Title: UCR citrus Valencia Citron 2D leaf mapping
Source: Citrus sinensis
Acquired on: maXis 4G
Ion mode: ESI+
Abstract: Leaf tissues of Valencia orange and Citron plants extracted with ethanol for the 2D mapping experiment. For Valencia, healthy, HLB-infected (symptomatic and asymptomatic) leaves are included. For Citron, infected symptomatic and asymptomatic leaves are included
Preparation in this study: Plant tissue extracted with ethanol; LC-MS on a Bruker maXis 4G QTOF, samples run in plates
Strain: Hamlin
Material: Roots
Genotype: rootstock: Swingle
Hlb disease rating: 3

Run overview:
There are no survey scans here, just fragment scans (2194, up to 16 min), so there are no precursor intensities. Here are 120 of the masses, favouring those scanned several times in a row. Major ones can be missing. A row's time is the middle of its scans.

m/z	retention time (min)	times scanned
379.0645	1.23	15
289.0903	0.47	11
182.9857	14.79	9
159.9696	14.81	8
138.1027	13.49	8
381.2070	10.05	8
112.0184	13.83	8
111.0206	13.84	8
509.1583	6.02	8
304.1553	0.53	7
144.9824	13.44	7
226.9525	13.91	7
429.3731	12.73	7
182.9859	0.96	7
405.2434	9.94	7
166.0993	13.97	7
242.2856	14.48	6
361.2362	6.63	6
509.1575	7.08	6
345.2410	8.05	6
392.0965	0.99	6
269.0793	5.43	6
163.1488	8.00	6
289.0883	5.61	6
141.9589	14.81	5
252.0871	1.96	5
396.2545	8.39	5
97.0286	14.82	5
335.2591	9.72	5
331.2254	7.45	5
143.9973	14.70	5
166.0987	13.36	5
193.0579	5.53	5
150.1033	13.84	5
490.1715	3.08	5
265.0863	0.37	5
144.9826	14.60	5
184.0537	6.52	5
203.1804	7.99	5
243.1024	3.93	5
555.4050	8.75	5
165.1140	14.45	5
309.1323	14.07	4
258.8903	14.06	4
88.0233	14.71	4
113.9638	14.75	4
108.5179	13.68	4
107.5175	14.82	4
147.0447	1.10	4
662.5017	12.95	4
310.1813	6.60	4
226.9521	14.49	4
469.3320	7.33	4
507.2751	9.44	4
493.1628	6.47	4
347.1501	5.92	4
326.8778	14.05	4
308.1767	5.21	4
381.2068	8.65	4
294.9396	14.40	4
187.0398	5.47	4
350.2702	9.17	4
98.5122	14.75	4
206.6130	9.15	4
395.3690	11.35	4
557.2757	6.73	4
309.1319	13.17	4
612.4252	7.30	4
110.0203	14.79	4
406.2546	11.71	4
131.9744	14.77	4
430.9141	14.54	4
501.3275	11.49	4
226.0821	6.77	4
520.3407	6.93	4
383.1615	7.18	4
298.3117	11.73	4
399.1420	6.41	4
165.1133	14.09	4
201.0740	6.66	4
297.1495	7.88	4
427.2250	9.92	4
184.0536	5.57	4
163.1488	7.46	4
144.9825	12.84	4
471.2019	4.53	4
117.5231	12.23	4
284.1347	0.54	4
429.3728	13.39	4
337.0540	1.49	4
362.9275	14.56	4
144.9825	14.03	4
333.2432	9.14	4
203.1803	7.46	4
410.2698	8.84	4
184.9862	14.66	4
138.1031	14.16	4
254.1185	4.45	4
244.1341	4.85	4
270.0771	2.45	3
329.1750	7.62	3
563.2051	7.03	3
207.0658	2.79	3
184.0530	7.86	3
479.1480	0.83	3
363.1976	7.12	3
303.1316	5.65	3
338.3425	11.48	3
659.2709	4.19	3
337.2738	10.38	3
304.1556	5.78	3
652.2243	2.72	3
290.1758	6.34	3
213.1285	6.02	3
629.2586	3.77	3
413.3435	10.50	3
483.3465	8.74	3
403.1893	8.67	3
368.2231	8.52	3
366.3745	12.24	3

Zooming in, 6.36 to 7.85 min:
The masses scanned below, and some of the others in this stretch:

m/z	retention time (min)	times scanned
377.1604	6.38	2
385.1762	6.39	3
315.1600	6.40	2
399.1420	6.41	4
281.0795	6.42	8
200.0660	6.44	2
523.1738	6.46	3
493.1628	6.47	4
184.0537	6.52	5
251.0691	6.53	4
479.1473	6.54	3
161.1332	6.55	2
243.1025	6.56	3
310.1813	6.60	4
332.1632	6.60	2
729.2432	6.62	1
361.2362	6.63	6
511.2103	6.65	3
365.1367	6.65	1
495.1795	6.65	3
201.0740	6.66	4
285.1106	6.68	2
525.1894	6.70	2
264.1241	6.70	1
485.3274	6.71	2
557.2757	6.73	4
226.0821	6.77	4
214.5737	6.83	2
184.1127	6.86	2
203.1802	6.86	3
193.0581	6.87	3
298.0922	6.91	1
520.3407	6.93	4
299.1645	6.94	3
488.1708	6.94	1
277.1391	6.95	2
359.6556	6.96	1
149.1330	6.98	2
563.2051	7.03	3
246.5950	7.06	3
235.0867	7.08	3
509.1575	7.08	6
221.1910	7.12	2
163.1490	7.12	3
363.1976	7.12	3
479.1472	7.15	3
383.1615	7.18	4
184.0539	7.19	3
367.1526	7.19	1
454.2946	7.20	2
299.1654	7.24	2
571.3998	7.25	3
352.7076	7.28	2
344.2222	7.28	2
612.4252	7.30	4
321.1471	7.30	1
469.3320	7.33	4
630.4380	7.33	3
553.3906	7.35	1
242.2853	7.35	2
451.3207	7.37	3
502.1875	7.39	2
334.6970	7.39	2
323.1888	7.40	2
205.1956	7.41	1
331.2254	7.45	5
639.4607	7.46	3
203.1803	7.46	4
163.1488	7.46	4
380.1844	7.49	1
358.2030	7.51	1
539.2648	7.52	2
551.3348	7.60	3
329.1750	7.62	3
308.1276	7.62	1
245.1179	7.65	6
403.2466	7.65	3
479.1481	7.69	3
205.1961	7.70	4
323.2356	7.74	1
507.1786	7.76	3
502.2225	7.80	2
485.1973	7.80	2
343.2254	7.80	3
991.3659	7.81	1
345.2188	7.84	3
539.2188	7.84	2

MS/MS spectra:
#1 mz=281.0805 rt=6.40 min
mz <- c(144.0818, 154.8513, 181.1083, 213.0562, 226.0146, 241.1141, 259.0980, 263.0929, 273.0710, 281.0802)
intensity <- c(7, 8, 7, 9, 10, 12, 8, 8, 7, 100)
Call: Best ion formula, uncertain: C15H14NaO4+. This ion alone may not settle the call.

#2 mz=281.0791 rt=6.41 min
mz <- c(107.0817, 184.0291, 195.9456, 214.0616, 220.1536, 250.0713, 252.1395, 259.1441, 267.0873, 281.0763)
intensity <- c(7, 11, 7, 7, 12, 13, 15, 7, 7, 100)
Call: Composition C15H14NaO4+; not identified further. This ion alone may not settle the call.

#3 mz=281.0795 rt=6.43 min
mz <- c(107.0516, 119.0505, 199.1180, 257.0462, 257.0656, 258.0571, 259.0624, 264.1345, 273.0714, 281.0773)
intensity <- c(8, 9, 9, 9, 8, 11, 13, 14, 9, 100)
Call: Composition C15H14NaO4+; not identified further. This ion alone may not settle the call.

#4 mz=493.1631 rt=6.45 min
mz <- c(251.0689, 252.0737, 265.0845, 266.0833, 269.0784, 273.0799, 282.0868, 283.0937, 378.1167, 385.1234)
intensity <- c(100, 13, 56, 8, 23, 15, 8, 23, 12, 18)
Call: Likely formula C29H26O6 ([M+Na]+, ion C29H26NaO6+). A better scan would help confirm this.
Annotated peaks: 283.0937: C15H16NaO4+; 269.0784: C14H14NaO4+

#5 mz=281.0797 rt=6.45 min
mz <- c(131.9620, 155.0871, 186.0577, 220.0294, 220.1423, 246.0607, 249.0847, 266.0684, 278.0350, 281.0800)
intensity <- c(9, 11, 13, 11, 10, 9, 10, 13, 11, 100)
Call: Composition C15H14NaO4+; not identified further. This ion alone may not settle the call.

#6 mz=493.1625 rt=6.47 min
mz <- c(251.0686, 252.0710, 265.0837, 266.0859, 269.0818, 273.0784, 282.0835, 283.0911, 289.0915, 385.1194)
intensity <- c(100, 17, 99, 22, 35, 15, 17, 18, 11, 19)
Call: Likely formula C29H26O6 ([M+Na]+, ion C29H26NaO6+). A better scan would help confirm this.
Annotated peaks: 385.1194: C26H18NaO2+; 273.0784: C15H13O5+; 269.0818: C16H13O4+; 265.0837: C15H14NaO3+

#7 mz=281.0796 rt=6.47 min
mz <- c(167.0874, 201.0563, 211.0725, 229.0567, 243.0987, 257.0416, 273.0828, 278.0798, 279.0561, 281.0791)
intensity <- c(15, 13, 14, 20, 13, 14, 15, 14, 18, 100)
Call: Composition C15H14NaO4+; not identified further. This ion alone may not settle the call.

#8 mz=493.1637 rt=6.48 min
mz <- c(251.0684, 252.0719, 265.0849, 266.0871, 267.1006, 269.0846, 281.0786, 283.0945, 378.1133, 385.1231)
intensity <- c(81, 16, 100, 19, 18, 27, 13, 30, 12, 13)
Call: Likely formula C29H26O6 ([M+Na]+, ion C29H26NaO6+). A better scan would help confirm this.
Annotated peaks: 283.0945: C15H16NaO4+; 281.0786: C15H14NaO4+; 251.0684: C14H12NaO3+

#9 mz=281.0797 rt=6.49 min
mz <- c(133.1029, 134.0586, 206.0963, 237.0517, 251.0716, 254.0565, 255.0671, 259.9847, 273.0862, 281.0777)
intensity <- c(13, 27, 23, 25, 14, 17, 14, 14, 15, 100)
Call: Composition C15H14NaO4+; not identified further. This ion alone may not settle the call.

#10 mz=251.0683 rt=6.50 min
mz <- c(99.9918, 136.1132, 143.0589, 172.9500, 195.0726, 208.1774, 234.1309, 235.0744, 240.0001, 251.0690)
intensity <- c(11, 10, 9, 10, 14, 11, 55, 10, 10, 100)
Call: Composition C14H12NaO3+; not identified further. This ion alone may not settle the call.

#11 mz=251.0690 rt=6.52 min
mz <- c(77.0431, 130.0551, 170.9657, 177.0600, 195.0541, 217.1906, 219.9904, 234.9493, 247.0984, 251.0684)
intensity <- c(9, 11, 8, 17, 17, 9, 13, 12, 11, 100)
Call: Composition C14H12NaO3+; not identified further. This ion alone may not settle the call.

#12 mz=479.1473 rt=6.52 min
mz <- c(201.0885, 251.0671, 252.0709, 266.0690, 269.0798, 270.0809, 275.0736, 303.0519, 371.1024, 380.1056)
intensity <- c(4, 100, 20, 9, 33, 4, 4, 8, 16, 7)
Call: Composition C28H24NaO6+; not identified further. A better scan would help confirm this.
Annotated peaks: 371.1024: C25H16NaO2+; 251.0671: C14H12NaO3+; 201.0885: C11H14NaO2+

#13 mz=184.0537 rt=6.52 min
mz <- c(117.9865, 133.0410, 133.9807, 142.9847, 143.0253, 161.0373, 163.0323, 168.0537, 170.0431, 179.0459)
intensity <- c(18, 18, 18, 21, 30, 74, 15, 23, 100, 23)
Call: No confident formula. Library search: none.

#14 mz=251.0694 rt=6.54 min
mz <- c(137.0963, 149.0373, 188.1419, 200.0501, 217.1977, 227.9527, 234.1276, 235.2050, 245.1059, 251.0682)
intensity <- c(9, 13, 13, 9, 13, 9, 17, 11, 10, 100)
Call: Best ion formula, uncertain: C14H12NaO3+. This ion alone may not settle the call.

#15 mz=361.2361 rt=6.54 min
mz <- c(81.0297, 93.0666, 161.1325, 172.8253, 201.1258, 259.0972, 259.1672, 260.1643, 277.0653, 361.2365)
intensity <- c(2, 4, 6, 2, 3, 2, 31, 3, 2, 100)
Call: Best ion formula, uncertain: C20H34NaO4+. A better scan would help confirm this.
Annotated peaks: 361.2365: C20H34NaO4+ precursor; 259.1672: C15H24NaO2+; 201.1258: C12H18NaO+; 161.1325: C12H17+

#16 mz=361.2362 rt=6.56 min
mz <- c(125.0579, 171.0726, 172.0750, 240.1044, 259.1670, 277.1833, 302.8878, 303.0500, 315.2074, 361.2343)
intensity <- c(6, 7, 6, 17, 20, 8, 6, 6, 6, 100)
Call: Best ion formula, uncertain: C20H34NaO4+. A better scan would help confirm this.

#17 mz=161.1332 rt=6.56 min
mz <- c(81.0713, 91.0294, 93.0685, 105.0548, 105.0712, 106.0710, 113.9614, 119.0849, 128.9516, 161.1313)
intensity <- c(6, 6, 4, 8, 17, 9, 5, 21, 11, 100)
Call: Best ion formula, uncertain: C12H17+.
Annotated peaks: 161.1313: C12H17+ precursor; 119.0849: C9H11+ loss of C3H6; 105.0712: C8H9+ loss of C4H8; 81.0713: C6H9+ loss of C6H8

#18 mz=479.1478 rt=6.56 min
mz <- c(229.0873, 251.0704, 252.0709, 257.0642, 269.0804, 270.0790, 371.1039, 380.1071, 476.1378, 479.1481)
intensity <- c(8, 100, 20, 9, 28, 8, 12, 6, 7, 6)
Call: Composition C28H24NaO6+; not identified further. A better scan would help confirm this.
Annotated peaks: 479.1481: C28H24NaO6+ precursor; 371.1039: C25H16NaO2+; 229.0873: C14H13O3+

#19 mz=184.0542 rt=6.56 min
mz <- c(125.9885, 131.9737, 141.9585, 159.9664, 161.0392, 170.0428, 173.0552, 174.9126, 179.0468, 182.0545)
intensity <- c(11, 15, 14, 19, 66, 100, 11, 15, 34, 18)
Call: No confident formula. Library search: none.

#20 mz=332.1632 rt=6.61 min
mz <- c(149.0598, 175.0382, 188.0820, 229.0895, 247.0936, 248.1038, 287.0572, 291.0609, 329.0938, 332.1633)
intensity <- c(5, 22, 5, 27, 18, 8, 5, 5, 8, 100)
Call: Composition C20H23NNaO2+; not identified further. This ion alone may not settle the call.

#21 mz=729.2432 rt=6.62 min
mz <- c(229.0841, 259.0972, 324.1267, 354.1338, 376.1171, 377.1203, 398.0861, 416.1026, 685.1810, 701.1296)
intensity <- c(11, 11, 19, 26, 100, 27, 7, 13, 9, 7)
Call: Best ion formula, uncertain: C40H38N2NaO10+. A better scan would help confirm this.
Annotated peaks: 685.1810: C37H30N2NaO10+ loss of C3H8; 259.0972: C15H15O4+

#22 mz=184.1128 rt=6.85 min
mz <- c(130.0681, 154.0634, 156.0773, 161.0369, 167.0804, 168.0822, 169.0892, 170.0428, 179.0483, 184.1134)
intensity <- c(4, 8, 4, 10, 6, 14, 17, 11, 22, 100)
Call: No confident formula. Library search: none.

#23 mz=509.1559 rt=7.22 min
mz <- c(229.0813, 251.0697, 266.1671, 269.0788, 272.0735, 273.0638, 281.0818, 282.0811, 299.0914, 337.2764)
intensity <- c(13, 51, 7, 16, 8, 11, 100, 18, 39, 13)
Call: Best ion formula, uncertain: C29H26NaO7+. This ion alone may not settle the call.
Annotated peaks: 269.0788: C14H14NaO4+

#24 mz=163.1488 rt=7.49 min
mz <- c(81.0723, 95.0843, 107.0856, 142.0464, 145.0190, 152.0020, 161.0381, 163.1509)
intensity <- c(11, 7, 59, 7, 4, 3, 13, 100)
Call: Precursor loses C4H8 to 107.0856. Formula candidates: C12H19+ 0.62. Under C12H19+: assigned ions: 107.0856 C8H11+, 95.0843 C7H11+. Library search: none.

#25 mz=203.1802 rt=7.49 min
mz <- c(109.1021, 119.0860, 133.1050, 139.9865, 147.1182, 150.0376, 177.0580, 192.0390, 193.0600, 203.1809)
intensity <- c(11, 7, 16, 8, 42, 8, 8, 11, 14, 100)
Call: Composition C15H23+; not identified further.

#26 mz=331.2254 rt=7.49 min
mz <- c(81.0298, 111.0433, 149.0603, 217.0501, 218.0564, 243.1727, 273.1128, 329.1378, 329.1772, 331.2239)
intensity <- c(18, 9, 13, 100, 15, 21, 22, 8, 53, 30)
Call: Best ion formula, uncertain: C19H32NaO3+. A better scan would help confirm this. Some main peaks are unassigned, so the spectrum may be mixed.

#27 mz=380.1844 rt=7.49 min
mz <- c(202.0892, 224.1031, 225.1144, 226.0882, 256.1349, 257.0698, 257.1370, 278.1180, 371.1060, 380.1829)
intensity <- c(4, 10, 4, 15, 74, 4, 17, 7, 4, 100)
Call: Likely formula C21H27NO4 ([M+Na]+, ion C21H27NNaO4+). Class: Quinolines and derivatives.
Annotated peaks: 380.1829: C21H27NNaO4+ precursor; 256.1349: C16H18NO2+; 226.0882: C14H12NO2+; 225.1144: C12H17O4+

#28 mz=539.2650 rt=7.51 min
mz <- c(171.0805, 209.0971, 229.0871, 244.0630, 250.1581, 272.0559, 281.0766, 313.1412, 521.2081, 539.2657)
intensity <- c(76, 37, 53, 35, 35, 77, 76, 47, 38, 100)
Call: Best ion formula, uncertain: C31H39O8+. A better scan would help confirm this.

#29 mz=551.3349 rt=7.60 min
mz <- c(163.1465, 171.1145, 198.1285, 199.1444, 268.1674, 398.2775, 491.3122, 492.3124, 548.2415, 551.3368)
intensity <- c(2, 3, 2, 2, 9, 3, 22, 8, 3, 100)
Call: Best ion formula, uncertain: C32H48NaO6+.
Annotated peaks: 551.3368: C32H48NaO6+ precursor; 491.3122: C30H44NaO4+ loss of C2H4O2

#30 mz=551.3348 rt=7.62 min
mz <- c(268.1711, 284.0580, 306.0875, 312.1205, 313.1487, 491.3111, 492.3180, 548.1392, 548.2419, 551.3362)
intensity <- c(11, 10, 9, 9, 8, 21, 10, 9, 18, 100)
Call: Composition C32H48NaO6+; not identified further. A better scan would help confirm this.

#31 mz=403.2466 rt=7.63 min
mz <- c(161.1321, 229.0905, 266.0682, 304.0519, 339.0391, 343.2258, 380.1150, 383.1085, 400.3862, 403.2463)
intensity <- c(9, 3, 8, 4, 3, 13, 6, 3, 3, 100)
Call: Best ion formula, uncertain: C22H36NaO5+. A better scan would help confirm this.

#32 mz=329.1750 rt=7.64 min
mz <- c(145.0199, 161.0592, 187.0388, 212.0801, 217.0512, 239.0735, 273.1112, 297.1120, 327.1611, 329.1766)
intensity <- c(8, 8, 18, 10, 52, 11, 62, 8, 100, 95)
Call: Likely formula C20H24O4 ([M+H]+, ion C20H25O4+).
Annotated peaks: 329.1766: C20H25O4+ precursor; 273.1112: C16H17O4+ loss of C4H8; 217.0512: C12H9O4+; 187.0388: C11H7O3+; 161.0592: C10H9O2+

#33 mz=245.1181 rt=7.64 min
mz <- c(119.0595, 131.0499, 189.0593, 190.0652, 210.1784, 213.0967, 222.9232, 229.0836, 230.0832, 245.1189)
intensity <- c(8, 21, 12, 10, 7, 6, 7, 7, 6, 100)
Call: Tentatively Osthole, COc1ccc2ccc(=O)oc2c1CC=C(C)C or a related isomer (C15H16O3, [M+H]+).

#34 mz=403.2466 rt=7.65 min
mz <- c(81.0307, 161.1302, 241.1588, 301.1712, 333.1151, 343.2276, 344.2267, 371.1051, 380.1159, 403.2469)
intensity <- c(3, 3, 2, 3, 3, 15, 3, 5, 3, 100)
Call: Best ion formula, uncertain: C22H36NaO5+. A better scan would help confirm this.

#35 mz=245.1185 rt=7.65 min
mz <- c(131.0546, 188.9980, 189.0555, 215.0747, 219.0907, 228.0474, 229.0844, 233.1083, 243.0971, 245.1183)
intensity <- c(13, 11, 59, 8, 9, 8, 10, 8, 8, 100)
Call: Tentatively Osthole, COc1ccc2ccc(=O)oc2c1CC=C(C)C or a related isomer (C15H16O3, [M+H]+).

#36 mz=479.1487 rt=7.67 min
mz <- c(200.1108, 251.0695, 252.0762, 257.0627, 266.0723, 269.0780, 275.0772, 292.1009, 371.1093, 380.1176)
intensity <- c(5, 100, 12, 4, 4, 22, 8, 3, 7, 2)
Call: Composition C28H24NaO6+; not identified further. A better scan would help confirm this.
Annotated peaks: 371.1093: C27H15O2+; 269.0780: C14H14NaO4+

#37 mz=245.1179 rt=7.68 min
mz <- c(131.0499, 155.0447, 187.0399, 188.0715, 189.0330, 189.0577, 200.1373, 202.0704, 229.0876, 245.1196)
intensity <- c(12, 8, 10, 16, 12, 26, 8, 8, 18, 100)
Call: Best ion formula, uncertain: C15H17O3+.

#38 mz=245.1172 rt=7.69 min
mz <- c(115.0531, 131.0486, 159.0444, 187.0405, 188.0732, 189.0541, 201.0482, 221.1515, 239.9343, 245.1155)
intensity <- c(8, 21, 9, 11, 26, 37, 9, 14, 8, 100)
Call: Tentatively Osthole, COc1ccc2ccc(=O)oc2c1CC=C(C)C or a related isomer (C15H16O3, [M+H]+).

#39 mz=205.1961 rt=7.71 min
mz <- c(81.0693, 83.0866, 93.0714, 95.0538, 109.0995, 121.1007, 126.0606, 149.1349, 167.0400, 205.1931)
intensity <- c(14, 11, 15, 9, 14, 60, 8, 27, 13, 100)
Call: Precursor loses C4H8 to 149.1349. By mass alone: 93.0714 C7H9+, 83.0866 C6H11+. No confident formula. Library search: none.

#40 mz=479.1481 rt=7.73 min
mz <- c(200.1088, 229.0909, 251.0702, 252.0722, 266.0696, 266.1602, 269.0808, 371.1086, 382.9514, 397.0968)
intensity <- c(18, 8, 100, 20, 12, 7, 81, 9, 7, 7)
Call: Composition C28H24NaO6+; not identified further. A better scan would help confirm this.

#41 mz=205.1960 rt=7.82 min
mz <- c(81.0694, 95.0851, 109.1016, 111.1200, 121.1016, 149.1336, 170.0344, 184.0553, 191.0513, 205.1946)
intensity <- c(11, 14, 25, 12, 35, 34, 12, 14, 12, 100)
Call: Composition C15H25+; not identified further.

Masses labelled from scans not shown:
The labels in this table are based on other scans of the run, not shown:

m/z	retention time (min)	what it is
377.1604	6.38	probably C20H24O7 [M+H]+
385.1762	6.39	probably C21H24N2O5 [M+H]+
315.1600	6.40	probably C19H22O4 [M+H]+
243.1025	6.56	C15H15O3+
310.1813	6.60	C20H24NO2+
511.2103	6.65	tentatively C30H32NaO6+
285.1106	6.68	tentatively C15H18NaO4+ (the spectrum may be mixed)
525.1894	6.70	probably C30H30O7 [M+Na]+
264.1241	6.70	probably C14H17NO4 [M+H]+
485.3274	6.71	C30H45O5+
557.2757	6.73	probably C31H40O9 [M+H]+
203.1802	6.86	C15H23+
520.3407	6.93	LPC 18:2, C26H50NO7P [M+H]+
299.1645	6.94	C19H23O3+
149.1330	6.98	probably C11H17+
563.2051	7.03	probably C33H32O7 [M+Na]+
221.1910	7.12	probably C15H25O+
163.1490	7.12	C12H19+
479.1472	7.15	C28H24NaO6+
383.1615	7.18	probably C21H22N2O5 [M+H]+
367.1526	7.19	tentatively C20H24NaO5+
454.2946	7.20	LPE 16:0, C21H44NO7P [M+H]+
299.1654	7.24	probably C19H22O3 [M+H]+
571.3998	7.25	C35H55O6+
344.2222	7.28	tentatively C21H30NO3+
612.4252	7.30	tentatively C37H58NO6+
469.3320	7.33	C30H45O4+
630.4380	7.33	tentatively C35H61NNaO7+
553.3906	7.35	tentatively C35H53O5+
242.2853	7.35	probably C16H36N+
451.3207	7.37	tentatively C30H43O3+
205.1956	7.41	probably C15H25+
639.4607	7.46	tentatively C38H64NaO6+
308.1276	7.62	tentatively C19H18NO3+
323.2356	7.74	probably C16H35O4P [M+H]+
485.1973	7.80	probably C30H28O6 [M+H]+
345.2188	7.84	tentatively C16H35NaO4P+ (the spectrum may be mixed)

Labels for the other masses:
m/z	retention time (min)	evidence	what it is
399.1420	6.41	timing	probably [M+Na]+ of the molecule that gives 377.1604 (C20H24O7)
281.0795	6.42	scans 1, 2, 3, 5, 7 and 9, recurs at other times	tentatively C15H14NaO4+ (perhaps background, or a peak's tail)
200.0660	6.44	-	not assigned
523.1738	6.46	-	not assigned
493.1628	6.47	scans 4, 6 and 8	probably C29H26O6 [M+Na]+
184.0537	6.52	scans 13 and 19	not assigned
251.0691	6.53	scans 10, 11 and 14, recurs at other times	probably C14H12NaO3+ (perhaps background, or a peak's tail)
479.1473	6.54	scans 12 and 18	probably C28H24NaO6+
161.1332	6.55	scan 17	tentatively C12H17+
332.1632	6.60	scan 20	probably C20H23NNaO2+
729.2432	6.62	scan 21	tentatively C40H38N2NaO10+
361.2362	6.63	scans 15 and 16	tentatively C20H34NaO4+
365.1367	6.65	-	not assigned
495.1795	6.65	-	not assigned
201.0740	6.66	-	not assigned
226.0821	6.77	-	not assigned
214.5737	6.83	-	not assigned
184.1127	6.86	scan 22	not assigned
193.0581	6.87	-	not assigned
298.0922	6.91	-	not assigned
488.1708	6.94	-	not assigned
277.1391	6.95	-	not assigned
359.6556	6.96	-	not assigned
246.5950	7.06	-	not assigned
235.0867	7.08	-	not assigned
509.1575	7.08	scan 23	tentatively C29H26NaO7+
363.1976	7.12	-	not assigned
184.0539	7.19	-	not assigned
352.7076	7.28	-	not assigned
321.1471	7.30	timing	probably [M+Na]+ of the molecule that gives 299.1654 (C19H22O3)
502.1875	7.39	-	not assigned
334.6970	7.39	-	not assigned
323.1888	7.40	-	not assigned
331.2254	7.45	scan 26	tentatively C19H32NaO3+ (the spectrum may be mixed)
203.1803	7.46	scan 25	probably C15H23+
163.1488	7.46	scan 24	not assigned
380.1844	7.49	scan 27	probably C21H27NO4 [M+Na]+
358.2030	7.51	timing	probably [M+H]+ of the molecule that gives 380.1844 (C21H27NO4)
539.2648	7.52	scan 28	tentatively C31H39O8+
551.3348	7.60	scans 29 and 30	tentatively C32H48NaO6+
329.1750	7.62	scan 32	probably C20H24O4 [M+H]+
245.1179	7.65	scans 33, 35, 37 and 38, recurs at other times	tentatively Osthole or an isomer, C15H16O3 [M+H]+ (perhaps background, or a peak's tail)
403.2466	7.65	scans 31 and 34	tentatively C22H36NaO5+
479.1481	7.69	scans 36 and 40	probably C28H24NaO6+
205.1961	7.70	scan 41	probably C15H25+
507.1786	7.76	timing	probably [M+Na]+ of the molecule that gives 485.1973 (C30H28O6)
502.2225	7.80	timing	probably [M+NH4]+ of the molecule that gives 485.1973 (C30H28O6)
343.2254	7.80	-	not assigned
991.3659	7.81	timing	probably [2M+Na]+ of the molecule that gives 485.1973 (C30H28O6)
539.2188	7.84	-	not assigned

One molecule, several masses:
- At 6.38 min, 2 masses probably come from one molecule, C20H24O7: 377.1604 [M+H]+ and 399.1420 [M+Na]+.
- At 7.24 min, 2 masses probably come from one molecule, C19H22O3: 299.1654 [M+H]+ and 321.1471 [M+Na]+.
- At 7.49 min, 2 masses probably come from one molecule, C21H27NO4: 380.1844 [M+Na]+ and 358.2030 [M+H]+.
- At 7.80 min, 4 masses probably come from one molecule, C30H28O6: 485.1973 [M+H]+, 507.1786 [M+Na]+, 502.2225 [M+NH4]+ and 991.3659 [2M+Na]+.